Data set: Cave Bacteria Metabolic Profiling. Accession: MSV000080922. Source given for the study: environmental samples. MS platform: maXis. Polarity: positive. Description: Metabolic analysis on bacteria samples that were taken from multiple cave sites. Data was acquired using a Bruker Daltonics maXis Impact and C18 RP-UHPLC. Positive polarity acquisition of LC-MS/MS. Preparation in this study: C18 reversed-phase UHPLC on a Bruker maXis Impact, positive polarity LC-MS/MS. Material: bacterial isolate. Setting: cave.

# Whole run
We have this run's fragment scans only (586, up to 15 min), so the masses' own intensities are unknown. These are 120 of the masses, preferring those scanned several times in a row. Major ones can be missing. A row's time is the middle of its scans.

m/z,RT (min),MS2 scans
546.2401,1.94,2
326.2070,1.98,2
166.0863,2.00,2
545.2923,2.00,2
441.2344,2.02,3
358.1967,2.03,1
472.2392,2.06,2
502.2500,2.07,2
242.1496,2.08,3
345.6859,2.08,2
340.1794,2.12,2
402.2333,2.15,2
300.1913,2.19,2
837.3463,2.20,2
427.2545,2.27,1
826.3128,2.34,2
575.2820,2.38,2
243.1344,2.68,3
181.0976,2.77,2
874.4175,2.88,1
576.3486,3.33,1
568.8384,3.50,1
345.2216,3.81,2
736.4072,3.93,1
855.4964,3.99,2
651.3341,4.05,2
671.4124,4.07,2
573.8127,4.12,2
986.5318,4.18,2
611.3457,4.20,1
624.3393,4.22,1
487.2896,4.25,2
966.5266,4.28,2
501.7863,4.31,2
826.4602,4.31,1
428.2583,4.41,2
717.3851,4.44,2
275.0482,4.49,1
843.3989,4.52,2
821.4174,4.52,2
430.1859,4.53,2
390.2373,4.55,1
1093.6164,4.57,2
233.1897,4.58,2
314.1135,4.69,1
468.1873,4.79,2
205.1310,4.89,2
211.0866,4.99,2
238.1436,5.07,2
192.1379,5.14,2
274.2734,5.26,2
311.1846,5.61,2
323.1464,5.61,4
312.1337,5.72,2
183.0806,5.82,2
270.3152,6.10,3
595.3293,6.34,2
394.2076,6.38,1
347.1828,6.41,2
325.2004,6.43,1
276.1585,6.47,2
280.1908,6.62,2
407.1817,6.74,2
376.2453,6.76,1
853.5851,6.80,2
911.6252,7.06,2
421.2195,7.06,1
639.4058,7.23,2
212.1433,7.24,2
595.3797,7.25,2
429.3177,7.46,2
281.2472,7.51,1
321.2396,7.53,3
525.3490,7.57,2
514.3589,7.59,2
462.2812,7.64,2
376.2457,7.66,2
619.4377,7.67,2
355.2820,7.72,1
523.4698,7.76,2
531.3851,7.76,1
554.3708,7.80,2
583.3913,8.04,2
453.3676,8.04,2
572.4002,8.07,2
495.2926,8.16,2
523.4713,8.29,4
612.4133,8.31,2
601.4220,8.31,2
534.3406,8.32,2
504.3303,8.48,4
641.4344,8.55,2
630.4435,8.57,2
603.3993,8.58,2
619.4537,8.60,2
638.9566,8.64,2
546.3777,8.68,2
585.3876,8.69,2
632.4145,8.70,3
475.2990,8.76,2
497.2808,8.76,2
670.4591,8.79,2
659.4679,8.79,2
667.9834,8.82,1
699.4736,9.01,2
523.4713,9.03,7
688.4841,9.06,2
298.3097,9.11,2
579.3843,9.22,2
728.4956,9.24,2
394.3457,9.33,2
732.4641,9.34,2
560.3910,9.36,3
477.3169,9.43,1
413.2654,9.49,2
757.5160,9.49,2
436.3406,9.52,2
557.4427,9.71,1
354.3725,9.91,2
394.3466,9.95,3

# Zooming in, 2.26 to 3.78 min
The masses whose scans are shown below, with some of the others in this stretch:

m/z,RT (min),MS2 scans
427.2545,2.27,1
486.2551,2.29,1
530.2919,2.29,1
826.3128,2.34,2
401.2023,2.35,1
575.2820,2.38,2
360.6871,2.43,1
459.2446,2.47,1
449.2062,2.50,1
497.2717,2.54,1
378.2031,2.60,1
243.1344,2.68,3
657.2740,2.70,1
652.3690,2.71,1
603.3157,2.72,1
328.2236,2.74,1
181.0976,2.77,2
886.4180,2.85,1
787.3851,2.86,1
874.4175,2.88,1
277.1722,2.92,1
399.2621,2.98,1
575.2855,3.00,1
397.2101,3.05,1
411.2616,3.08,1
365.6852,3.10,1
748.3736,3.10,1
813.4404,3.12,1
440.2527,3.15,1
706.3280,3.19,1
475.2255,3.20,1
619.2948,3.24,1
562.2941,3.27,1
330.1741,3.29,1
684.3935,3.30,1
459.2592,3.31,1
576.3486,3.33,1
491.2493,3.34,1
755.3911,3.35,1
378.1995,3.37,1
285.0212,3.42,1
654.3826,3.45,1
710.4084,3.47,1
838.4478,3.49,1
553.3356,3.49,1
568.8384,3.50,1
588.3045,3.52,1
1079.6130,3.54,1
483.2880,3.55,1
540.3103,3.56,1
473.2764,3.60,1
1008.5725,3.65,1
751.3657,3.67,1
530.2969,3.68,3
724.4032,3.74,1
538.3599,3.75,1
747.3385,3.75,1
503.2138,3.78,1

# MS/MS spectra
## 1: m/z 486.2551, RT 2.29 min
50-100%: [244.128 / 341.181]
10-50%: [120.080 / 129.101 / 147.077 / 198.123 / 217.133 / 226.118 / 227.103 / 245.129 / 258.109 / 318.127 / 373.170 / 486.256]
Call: Ion C21H36N5O8+, likely [M+H]+ of C21H35N5O8; structure open. A better scan would help confirm this. Confidence 0.92.
Peaks:
- 120.080: C8H10N+
- 129.101: C6H13N2O+
- 147.077: C5H11N2O3+
- 198.123: C9H16N3O2+
- 217.133: C13H17N2O+
- 226.118: C10H16N3O3+
- 227.103: C10H15N2O4+
- 244.128: C10H18N3O4+
- 258.109: C10H16N3O5+
- 318.127: C12H20N3O7+ (C9H16N2O lost)
- 341.181: C15H25N4O5+ (C6H11NO3 lost)
- 373.170: C15H25N4O7+ (C6H11NO lost)
- 486.256: C21H36N5O8+ precursor

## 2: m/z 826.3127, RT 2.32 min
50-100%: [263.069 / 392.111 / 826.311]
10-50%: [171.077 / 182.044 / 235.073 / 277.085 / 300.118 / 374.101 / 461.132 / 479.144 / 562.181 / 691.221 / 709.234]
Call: Ion C31H52N7O17S+, likely [M+H]+ of C31H51N7O17S; structure open. Confidence 0.75.
Candidates for C31H51N7O17S [M+H]+, with the chance of each:
- 0.10 CC(C)C(NC(=O)C(CCC(=O)O)NC(=O)C(NC(=O)C(CO)NC(=O)C(CCC(=O)O)NC(=O)C(CCS(C)=O)NC(=O)C(N)CC(=O)O)C(C)O)C(=O)O (in silico)
- 0.90 not listed
Peaks:
- 171.077: C7H11N2O3+
- 826.311: C31H52N7O17S+ precursor

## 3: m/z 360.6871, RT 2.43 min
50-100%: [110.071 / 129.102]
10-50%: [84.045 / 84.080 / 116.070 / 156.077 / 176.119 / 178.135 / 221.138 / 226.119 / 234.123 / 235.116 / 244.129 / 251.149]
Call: Small ions: 116.070 C5H10NO2+, 84.080 C5H10N+.

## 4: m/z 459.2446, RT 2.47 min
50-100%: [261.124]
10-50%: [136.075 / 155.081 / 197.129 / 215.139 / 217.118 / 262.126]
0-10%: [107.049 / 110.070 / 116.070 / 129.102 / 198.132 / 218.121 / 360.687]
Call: Ion C20H35N4O8+, likely [M+H]+ of C20H34N4O8; structure open. Confidence 0.92. Likely class: Polypeptides. A better scan would help confirm this.
Candidates for C20H34N4O8 [M+H]+, with the chance of each:
- 0.08 CCC(C)C(NC(=O)C(N)CCC(=O)O)C(=O)N1CCCC1C(=O)NC(C(=O)O)C(C)O (in silico)
- 0.05 CC(C)CC(NC(=O)C(N)CCC(=O)O)C(=O)N1CCCC1C(=O)NC(C(=O)O)C(C)O (in silico)
- 0.87 not listed
Peaks:
- 107.049: C7H7O+
- 110.070: C5H8N3+
- 116.070: C5H10NO2+
- 129.102: C6H13N2O+
- 136.075: C8H10NO+
- 155.081: C7H11N2O2+
- 197.129: C10H17N2O2+
- 215.139: C10H19N2O3+
- 217.118: C9H17N2O4+

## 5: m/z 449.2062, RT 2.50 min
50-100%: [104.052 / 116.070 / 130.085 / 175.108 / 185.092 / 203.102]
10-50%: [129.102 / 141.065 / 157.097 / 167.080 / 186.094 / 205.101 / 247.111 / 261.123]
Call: [M+H]+ of C18H32N4O7S; a weak lead is CSCCC(NC(=O)C(NC(=O)C(N)C(C)O)C(C)O)C(=O)N1CCCC1C(=O)O or something close to it. Confidence 0.58. Likely class: Carboxylic acids and derivatives.
Peaks:
- 104.052: C4H10NS+
- 116.070: C5H10NO2+
- 129.102: C6H13N2O+
- 130.085: C6H12NO2+
- 141.065: C6H9N2O2+
- 157.097: C7H13N2O2+
- 167.080: C8H11N2O2+
- 175.108: C7H15N2O3+
- 185.092: C8H13N2O3+
- 203.102: C8H15N2O4+
- 247.111: C10H19N2O3S+

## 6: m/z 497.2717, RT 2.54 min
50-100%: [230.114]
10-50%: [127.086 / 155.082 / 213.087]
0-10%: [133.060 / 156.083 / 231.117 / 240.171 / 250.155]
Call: [M+H]+ of C22H36N6O7; a weak lead is CCC(C)C(NC(=O)C1CCCN1C(=O)CN)C(=O)N1CCCC1C(=O)NC(CC(N)=O)C(=O)O or something close to it. Confidence 0.52. Likely class: Polypeptides.
Peaks:
- 127.086: C6H11N2O+
- 133.060: C4H9N2O3+
- 155.082: C7H11N2O2+
- 230.114: C9H16N3O4+

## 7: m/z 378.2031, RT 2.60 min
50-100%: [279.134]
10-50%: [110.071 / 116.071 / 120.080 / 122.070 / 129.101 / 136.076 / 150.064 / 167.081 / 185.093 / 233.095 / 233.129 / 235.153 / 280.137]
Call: Ion C19H28N3O5+, likely [M+H]+ of C19H27N3O5; structure open. Confidence 0.92. Likely class: Carboxylic acids and derivatives. A better scan would help confirm this.
Candidates for C19H27N3O5 [M+H]+, with the chance of each:
- 0.48 Val-Pro-Tyr, CC(C)C(N)C(=O)N1CCCC1C(=O)NC(Cc1ccc(O)cc1)C(=O)O
- 0.52 not listed
Peaks:
- 110.071: C5H8N3+
- 116.071: C5H10NO2+
- 120.080: C8H10N+
- 122.070: C6H8N3+
- 129.101: C6H13N2O+
- 136.076: C8H10NO+
- 167.081: C8H11N2O2+
- 185.093: C8H13N2O3+ (C11H15NO2 lost)
- 233.095: C17H13O+
- 233.129: C13H17N2O2+ (C6H11NO3 lost)
- 235.153: C11H23O5+ (C8H5N3 lost)
- 279.134: C14H19N2O4+ (C5H9NO lost)

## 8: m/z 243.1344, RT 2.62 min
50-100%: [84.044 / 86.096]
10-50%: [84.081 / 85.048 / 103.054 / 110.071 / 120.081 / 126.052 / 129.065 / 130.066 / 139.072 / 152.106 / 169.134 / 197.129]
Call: Best ion formula, uncertain: C11H19N2O4+. Confidence 0.84. Likely class: Carboxylic acids and derivatives.
Candidates for C11H18N2O4 [M+H]+, with the chance of each:
- 0.10 Pyroglutamylleucine, CC(C)CC(NC(=O)C1CCC(=O)N1)C(=O)O
- 0.90 not listed
Peaks:
- 84.044: C4H6NO+ (C7H13NO3 lost)
- 84.081: C5H10N+ (C6H9NO4 lost)
- 86.096: C5H12N+ (C6H7NO4 lost)
- 103.054: C8H7+
- 120.081: C8H10N+ (C3H9NO4 lost)
- 129.065: C5H9N2O2+ (C6H10O2 lost)
- 130.066: C9H8N+
- 139.072: C3H11N2O4+ (C8H8 lost)
- 152.106: C9H14NO+ (C2H5NO3 lost)
- 169.134: C9H17N2O+ (C2H2O3 lost)
- 197.129: C10H17N2O2+ (CH2O2 lost)

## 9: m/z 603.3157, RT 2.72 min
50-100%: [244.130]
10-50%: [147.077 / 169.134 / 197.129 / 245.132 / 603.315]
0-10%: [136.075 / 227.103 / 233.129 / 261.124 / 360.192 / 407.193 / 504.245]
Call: [M+H]+ of C29H42N6O8; probably CC(C)C(N)C(=O)N1CCCC1C(=O)NC(Cc1ccc(O)cc1)C(=O)N1CCCC1C(=O)NC(CCC(N)=O)C(=O)O or a near isomer. Confidence 0.78. Likely class: Polypeptides.
Peaks:
- 136.075: C8H10NO+
- 147.077: C5H11N2O3+
- 169.134: C9H17N2O+
- 197.129: C10H17N2O2+
- 233.129: C13H17N2O2+
- 244.130: C10H18N3O4+
- 261.124: C14H17N2O3+
- 504.245: C24H34N5O7+ (C5H9NO lost)
- 603.315: C29H43N6O8+ precursor

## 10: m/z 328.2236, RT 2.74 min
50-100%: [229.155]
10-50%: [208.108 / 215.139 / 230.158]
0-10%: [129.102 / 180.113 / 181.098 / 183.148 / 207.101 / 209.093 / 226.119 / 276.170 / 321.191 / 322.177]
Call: [M+H]+ of C16H29N3O4; a weak lead is CCC(C)C(NC(=O)C1CCCN1C(=O)C(N)C(C)C)C(=O)O or something close to it. Confidence 0.51.
Candidates for C16H29N3O4 [M+H]+, with the chance of each:
- 0.15 CCC(C)C(NC(=O)C1CCCN1C(=O)C(N)C(C)C)C(=O)O
- 0.15 Diprotin B, CC(C)CC(NC(=O)C1CCCN1C(=O)C(N)C(C)C)C(=O)O
- 0.70 not listed
Peaks:
- 129.102: C6H13N2O+ (C10H17NO3 lost)
- 180.113: C9H14N3O+ (C7H16O3 lost)
- 181.098: C9H13N2O2+ (C7H17NO2 lost)
- 183.148: C10H19N2O+ (C6H11NO3 lost)
- 215.139: C10H19N2O3+ (C6H11NO lost)
- 226.119: C10H16N3O3+ (C6H14O lost)
- 229.155: C11H21N2O3+ (C5H9NO lost)
- 276.170: C15H22N3O2+

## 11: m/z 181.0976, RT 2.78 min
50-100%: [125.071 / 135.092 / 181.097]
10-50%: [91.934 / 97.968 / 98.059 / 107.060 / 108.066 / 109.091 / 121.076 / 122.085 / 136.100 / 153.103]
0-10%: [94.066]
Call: Best ion formula, uncertain: C9H13N2O2+. Confidence 0.87.
Peaks:
- 94.066: C6H8N+ (C3H5NO2 lost)
- 98.059: C5H8NO+ (C4H5NO lost)
- 107.060: C6H7N2+ (C3H6O2 lost)
- 121.076: C7H9N2+ (C2H4O2 lost)
- 125.071: C6H9N2O+ (C3H4O lost)
- 135.092: C8H11N2+ (CH2O2 lost)
- 153.103: C8H13N2O+ (CO lost)
- 181.097: C9H13N2O2+ precursor

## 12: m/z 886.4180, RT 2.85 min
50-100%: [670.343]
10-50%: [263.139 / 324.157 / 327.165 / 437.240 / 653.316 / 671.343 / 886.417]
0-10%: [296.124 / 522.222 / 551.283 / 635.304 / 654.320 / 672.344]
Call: Ion C37H60N9O16+, likely [M+H]+ of C37H59N9O16; structure open. Confidence 0.80.

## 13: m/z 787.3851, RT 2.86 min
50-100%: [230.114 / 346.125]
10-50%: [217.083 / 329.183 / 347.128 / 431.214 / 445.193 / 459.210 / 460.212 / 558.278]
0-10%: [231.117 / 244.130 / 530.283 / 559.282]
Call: Ion C33H55N8O14+, likely [M+H]+ of C33H54N8O14; structure open. Confidence 0.72.

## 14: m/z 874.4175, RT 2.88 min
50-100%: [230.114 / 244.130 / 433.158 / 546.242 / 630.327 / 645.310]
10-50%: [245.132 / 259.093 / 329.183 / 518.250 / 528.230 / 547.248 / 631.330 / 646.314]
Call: Best ion formula, uncertain: C36H60N9O16+. Confidence 0.77.

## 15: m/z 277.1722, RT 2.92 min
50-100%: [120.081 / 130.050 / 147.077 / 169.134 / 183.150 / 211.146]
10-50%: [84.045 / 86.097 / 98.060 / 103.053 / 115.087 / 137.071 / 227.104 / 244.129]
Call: Small ions: 115.087 C5H11N2O+, 86.097 C5H12N+, 84.045 C4H6NO+.

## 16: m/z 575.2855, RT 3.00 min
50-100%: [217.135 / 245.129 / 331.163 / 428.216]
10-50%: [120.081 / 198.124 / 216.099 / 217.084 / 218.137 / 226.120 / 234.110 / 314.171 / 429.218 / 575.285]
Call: [M+H]+ of C27H38N6O8; probably NC(=O)CCC(NC(=O)C1CCCN1C(=O)C1CCCN1C(=O)C(N)Cc1ccccc1)C(=O)NC(CO)C(=O)O or a near isomer. Confidence 0.75.
Peaks:
- 120.081: C8H10N+
- 198.124: C9H16N3O2+
- 216.099: C8H14N3O4+
- 217.135: C13H17N2O+
- 226.120: C10H16N3O3+
- 234.110: C8H16N3O5+
- 245.129: C14H17N2O2+
- 575.285: C27H39N6O8+ precursor

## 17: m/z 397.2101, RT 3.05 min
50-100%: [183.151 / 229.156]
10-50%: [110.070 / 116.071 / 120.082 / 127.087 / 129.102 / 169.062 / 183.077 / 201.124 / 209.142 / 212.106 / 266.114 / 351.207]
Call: Ion C18H29N4O6+, likely [M+H]+ of C18H28N4O6; structure open. A better scan would help confirm this. Confidence 0.81.
Peaks:
- 110.070: C5H8N3+
- 116.071: C5H10NO2+
- 120.082: C8H10N+
- 127.087: C6H11N2O+
- 129.102: C6H13N2O+
- 169.062: C7H9N2O3+
- 183.077: C8H11N2O3+
- 183.151: C10H19N2O+
- 201.124: C9H17N2O3+ (C9H12N2O3 lost)
- 212.106: C14H14NO+
- 229.156: C11H21N2O3+ (C7H8N2O3 lost)
- 266.114: C12H16N3O4+ (C6H13NO2 lost)
- 351.207: C17H27N4O4+ (CH2O2 lost)

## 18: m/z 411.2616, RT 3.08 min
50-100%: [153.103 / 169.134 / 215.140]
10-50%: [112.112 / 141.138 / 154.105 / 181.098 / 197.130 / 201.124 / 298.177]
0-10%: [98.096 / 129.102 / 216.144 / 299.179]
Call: Ion C20H35N4O5+, likely [M+H]+ of C20H34N4O5; structure open. Confidence 0.86.
Peaks:
- 98.096: C6H12N+
- 112.112: C7H14N+
- 129.102: C6H13N2O+
- 141.138: C8H17N2+
- 153.103: C8H13N2O+
- 169.134: C9H17N2O+
- 181.098: C9H13N2O2+
- 197.130: C10H17N2O2+
- 201.124: C9H17N2O3+
- 215.140: C10H19N2O3+ (C10H16N2O2 lost)

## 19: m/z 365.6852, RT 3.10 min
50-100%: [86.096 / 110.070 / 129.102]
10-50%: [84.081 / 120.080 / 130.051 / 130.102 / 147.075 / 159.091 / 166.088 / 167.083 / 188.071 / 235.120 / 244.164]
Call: Small ions: 147.075 C5H11N2O3+, 86.096 C5H12N+, 84.081 C5H10N+.

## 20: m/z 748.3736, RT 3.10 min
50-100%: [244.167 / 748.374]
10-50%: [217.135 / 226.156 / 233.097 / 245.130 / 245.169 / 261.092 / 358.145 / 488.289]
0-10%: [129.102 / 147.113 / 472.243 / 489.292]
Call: [M+H]+ of C35H53N7O9S; probably CSCCC(NC(=O)C(N)CCC(=O)O)C(=O)N1CCCC1C(=O)NC(Cc1ccccc1)C(=O)N1CCCC1C(=O)NC(CCCCN)C(=O)O or a near isomer. Confidence 0.74.
Peaks:
- 129.102: C6H13N2O+
- 147.113: C6H15N2O2+
- 226.156: C11H20N3O2+
- 748.374: C35H54N7O9S+ precursor

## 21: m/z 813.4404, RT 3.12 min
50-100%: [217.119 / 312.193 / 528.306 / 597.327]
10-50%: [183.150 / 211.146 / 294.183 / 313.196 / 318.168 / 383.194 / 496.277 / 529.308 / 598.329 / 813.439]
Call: Ion C36H61N8O13+, likely [M+H]+ of C36H60N8O13; structure open. Confidence 0.81.
Peaks:
- 183.150: C10H19N2O+
- 813.439: C36H61N8O13+ precursor

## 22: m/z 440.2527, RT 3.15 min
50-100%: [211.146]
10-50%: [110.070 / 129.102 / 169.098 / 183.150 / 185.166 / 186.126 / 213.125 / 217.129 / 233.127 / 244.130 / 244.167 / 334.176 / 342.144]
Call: Best ion formula, uncertain: C20H34N5O6+. A better scan would help confirm this. Confidence 0.50.
Peaks:
- 110.070: C5H8N3+
- 129.102: C6H13N2O+
- 169.098: C8H13N2O2+
- 183.150: C10H19N2O+
- 185.166: C10H21N2O+
- 217.129: C8H17N4O3+
- 233.127: C13H17N2O2+
- 244.130: C10H18N3O4+ (C10H16N2O2 lost)
- 244.167: C11H22N3O3+ (C9H12N2O3 lost)
- 342.144: C13H20N5O6+ (C7H14 lost)

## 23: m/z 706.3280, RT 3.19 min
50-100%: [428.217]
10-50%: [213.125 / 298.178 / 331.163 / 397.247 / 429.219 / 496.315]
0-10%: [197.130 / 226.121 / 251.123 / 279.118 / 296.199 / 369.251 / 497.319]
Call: Ion C32H48N7O9S+, likely [M+H]+ of C32H47N7O9S; structure open. A better scan would help confirm this. Confidence 0.73.
Candidates for C32H47N7O9S [M+H]+, with the chance of each:
- 0.15 CSCCC(N)C(=O)NC(Cc1ccccc1)C(=O)N1CCCC1C(=O)N1CCCC1C(=O)NC(CCC(N)=O)C(=O)NC(CO)C(=O)O (in silico)
- 0.85 not listed
Peaks:
- 197.130: C10H17N2O2+

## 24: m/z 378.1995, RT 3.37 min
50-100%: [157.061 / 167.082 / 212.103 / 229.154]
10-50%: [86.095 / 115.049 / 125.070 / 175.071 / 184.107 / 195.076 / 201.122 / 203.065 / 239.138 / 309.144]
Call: Probably not a sample metabolite as such: magnesium adduct ion, MgC18H30N2O5+. Confidence 0.60.

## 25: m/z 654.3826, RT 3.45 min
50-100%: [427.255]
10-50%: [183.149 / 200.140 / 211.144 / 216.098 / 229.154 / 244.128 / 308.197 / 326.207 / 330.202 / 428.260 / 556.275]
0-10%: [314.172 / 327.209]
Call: Ion C30H52N7O9+, likely [M+H]+ of C30H51N7O9; structure open. Confidence 0.97.
Candidates for C30H51N7O9 [M+H]+, with the chance of each:
- 0.18 CCC(C)C(NC(=O)C(N)CC(N)=O)C(=O)N1CCCC1C(=O)N1CCCC1C(=O)NC(CC(C)C)C(=O)NC(C(=O)O)C(C)O
- 0.07 CC(C)CC(NC(=O)C1CCCN1C(=O)C1CCCN1C(=O)C(CC(C)C)NC(=O)C(N)CC(N)=O)C(=O)NC(C(=O)O)C(C)O
- 0.03 CC(C)CC(N)C(=O)NC(CC(N)=O)C(=O)N1CCCC1C(=O)N1CCCC1C(=O)NC(CC(C)C)C(=O)NC(C(=O)O)C(C)O (in silico)
- 0.72 not listed
Peaks:
- 183.149: C10H19N2O+
- 200.140: C9H18N3O2+
- 211.144: C11H19N2O2+
- 229.154: C11H21N2O3+
- 308.197: C16H26N3O3+
- 556.275: C23H38N7O9+ (C7H14 lost)

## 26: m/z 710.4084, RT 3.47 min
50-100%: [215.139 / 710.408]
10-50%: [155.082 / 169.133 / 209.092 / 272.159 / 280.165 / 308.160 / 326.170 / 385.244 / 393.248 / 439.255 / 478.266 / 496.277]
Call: [M+H]+ of C33H55N7O10; a weak lead is CC(C)CC(NC(=O)C(NC(=O)C1CCCN1C(=O)C(N)CCC(=O)O)C(C)C)C(=O)NCC(=O)N1CCCC1C(=O)NC(C(=O)O)C(C)C or something close to it. Confidence 0.66. Likely class: Polypeptides.
Peaks:
- 155.082: C7H11N2O2+
- 169.133: C9H17N2O+
- 209.092: C10H13N2O3+
- 215.139: C10H19N2O3+
- 710.408: C33H56N7O10+ precursor

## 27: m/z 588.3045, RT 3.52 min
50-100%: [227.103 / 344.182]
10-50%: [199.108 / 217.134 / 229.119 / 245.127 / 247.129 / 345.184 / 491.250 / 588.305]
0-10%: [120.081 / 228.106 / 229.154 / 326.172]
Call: Ion C29H42N5O8+, likely [M+H]+ of C29H41N5O8; structure open. Confidence 0.99. Likely class: Polypeptides.
Candidates for C29H41N5O8 [M+H]+, with the chance of each:
- 0.18 CC(C)C(NC(=O)C(CCC(=O)O)NC(=O)C1CCCN1C(=O)C(Cc1ccccc1)NC(=O)C1CCCN1)C(=O)O (in silico)
- 0.03 CC(C)C(NC(=O)C(CCC(=O)O)NC(=O)C1CCCN1C(=O)C1CCCN1C(=O)C(N)Cc1ccccc1)C(=O)O (in silico)
- 0.79 not listed
Peaks:
- 120.081: C8H10N+
- 199.108: C9H15N2O3+
- 217.134: C13H17N2O+
- 227.103: C10H15N2O4+
- 229.119: C10H17N2O4+
- 229.154: C11H21N2O3+
- 247.129: C10H19N2O5+
- 491.250: C24H35N4O7+ (C5H7NO lost)
- 588.305: C29H42N5O8+ precursor

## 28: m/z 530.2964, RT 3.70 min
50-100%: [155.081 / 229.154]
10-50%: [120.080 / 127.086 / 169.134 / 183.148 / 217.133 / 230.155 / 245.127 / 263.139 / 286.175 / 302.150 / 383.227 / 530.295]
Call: Ion C27H40N5O6+, likely [M+H]+ of C27H39N5O6; structure open. Confidence 0.96. Likely class: Polypeptides.
Candidates for C27H39N5O6 [M+H]+, with the chance of each:
- 0.09 CCC(C)C(NC(=O)C1CCCN1C(=O)CNC(=O)C1CCCN1C(=O)C(N)Cc1ccccc1)C(=O)O
- 0.03 CC(C)CC(NC(=O)C1CCCN1C(=O)CNC(=O)C1CCCN1C(=O)C(N)Cc1ccccc1)C(=O)O (in silico)
- 0.88 not listed
Peaks:
- 120.080: C8H10N+
- 127.086: C6H11N2O+
- 155.081: C7H11N2O2+
- 169.134: C9H17N2O+
- 183.148: C10H19N2O+
- 217.133: C13H17N2O+
- 229.154: C11H21N2O3+
- 263.139: C14H19N2O3+
- 530.295: C27H40N5O6+ precursor

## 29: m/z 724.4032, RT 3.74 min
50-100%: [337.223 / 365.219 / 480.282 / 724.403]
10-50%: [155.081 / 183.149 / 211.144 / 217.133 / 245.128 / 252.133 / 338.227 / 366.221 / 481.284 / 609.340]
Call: Ion C37H54N7O8+, likely [M+H]+ of C37H53N7O8; structure open. Confidence 0.99. Likely class: Polypeptides.
Candidates for C37H53N7O8 [M+H]+, with the chance of each:
- 0.15 CCC(C)C(NC(=O)C1CCCN1C(=O)CNC(=O)C1CCCN1C(=O)C(Cc1ccccc1)NC(=O)C1CCCN1)C(=O)N1CCCC1C(=O)O (in silico)
- 0.03 CC(C)CC(NC(=O)C1CCCN1C(=O)CNC(=O)C1CCCN1C(=O)C(Cc1ccccc1)NC(=O)C1CCCN1)C(=O)N1CCCC1C(=O)O (in silico)
- 0.82 not listed
Peaks:
- 155.081: C7H11N2O2+
- 183.149: C10H19N2O+
- 211.144: C11H19N2O2+
- 217.133: C13H17N2O+
- 245.128: C14H17N2O2+
- 252.133: C12H18N3O3+
- 724.403: C37H54N7O8+ precursor

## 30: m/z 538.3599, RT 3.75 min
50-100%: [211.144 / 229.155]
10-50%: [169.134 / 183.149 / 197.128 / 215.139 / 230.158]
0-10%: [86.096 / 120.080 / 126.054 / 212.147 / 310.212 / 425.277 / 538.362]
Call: Ion C27H48N5O6+, likely [M+H]+ of C27H47N5O6; structure open. Confidence 0.98.
Peaks:
- 86.096: C5H12N+
- 120.080: C8H10N+
- 169.134: C9H17N2O+
- 183.149: C10H19N2O+
- 197.128: C10H17N2O2+
- 211.144: C11H19N2O2+
- 215.139: C10H19N2O3+
- 229.155: C11H21N2O3+
- 310.212: C16H28N3O3+
- 538.362: C27H48N5O6+ precursor

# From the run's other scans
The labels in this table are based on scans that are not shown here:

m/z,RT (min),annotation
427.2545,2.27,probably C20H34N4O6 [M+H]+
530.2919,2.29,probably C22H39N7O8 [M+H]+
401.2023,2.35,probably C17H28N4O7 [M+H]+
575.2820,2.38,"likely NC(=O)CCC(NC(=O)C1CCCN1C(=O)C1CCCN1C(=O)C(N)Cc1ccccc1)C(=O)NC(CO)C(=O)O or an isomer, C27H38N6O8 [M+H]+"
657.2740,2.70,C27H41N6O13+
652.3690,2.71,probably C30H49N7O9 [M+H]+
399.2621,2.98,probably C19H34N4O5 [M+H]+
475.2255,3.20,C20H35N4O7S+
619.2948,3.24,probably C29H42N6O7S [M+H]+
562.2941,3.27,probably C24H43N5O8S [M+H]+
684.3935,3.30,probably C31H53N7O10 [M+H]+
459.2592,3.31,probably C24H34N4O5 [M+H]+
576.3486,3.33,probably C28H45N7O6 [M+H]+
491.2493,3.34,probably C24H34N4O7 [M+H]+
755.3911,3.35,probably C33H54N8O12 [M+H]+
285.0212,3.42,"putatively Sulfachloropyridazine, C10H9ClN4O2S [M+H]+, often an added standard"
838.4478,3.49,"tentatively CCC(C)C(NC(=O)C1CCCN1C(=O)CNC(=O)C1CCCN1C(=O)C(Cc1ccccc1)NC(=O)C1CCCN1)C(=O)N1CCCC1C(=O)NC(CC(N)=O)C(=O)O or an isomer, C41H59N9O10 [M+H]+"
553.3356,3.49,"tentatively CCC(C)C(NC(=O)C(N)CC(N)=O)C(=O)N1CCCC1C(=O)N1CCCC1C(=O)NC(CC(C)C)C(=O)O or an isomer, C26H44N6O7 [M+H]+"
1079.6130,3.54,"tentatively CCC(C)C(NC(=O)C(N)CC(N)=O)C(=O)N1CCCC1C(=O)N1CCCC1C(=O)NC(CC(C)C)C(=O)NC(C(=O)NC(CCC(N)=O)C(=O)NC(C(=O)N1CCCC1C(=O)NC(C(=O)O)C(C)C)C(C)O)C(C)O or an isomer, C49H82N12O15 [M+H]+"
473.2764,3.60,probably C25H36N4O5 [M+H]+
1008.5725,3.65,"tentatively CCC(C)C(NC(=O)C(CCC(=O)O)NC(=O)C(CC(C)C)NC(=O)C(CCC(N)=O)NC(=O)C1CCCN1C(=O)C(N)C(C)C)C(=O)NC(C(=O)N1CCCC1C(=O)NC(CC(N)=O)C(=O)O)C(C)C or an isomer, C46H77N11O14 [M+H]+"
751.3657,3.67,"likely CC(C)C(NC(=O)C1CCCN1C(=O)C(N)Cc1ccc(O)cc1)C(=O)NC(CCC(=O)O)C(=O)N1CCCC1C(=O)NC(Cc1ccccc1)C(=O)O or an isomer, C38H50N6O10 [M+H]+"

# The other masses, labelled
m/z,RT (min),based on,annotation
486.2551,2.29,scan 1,probably C21H35N5O8 [M+H]+
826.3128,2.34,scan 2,probably C31H51N7O17S [M+H]+
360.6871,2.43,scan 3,not assigned
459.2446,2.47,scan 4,probably C20H34N4O8 [M+H]+
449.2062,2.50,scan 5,"tentatively CSCCC(NC(=O)C(NC(=O)C(N)C(C)O)C(C)O)C(=O)N1CCCC1C(=O)O or an isomer, C18H32N4O7S [M+H]+"
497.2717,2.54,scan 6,"tentatively CCC(C)C(NC(=O)C1CCCN1C(=O)CN)C(=O)N1CCCC1C(=O)NC(CC(N)=O)C(=O)O or an isomer, C22H36N6O7 [M+H]+"
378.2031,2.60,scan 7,probably C19H27N3O5 [M+H]+
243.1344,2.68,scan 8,tentatively C11H19N2O4+
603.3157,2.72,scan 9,"likely CC(C)C(N)C(=O)N1CCCC1C(=O)NC(Cc1ccc(O)cc1)C(=O)N1CCCC1C(=O)NC(CCC(N)=O)C(=O)O or an isomer, C29H42N6O8 [M+H]+"
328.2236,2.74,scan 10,"tentatively CCC(C)C(NC(=O)C1CCCN1C(=O)C(N)C(C)C)C(=O)O or an isomer, C16H29N3O4 [M+H]+"
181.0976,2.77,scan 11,tentatively C9H13N2O2+
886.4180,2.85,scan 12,probably C37H59N9O16 [M+H]+
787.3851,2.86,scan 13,probably C33H54N8O14 [M+H]+
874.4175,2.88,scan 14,tentatively C36H60N9O16+
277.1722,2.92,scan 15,not assigned
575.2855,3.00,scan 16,"likely NC(=O)CCC(NC(=O)C1CCCN1C(=O)C1CCCN1C(=O)C(N)Cc1ccccc1)C(=O)NC(CO)C(=O)O or an isomer, C27H38N6O8 [M+H]+"
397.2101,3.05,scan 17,probably C18H28N4O6 [M+H]+
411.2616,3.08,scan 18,probably C20H34N4O5 [M+H]+
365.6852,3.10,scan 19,not assigned
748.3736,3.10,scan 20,"likely CSCCC(NC(=O)C(N)CCC(=O)O)C(=O)N1CCCC1C(=O)NC(Cc1ccccc1)C(=O)N1CCCC1C(=O)NC(CCCCN)C(=O)O or an isomer, C35H53N7O9S [M+H]+"
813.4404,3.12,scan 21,probably C36H60N8O13 [M+H]+
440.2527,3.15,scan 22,tentatively C20H34N5O6+
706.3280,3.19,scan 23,probably C32H47N7O9S [M+H]+
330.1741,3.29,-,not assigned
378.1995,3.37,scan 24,probably a magnesium adduct ion
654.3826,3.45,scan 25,probably C30H51N7O9 [M+H]+
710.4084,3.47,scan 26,"tentatively CC(C)CC(NC(=O)C(NC(=O)C1CCCN1C(=O)C(N)CCC(=O)O)C(C)C)C(=O)NCC(=O)N1CCCC1C(=O)NC(C(=O)O)C(C)C or an isomer, C33H55N7O10 [M+H]+"
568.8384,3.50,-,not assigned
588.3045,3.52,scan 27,probably C29H41N5O8 [M+H]+
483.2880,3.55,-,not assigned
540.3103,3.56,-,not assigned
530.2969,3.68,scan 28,probably C27H39N5O6 [M+H]+
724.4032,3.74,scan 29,probably C37H53N7O8 [M+H]+
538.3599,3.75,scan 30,probably C27H47N5O6 [M+H]+
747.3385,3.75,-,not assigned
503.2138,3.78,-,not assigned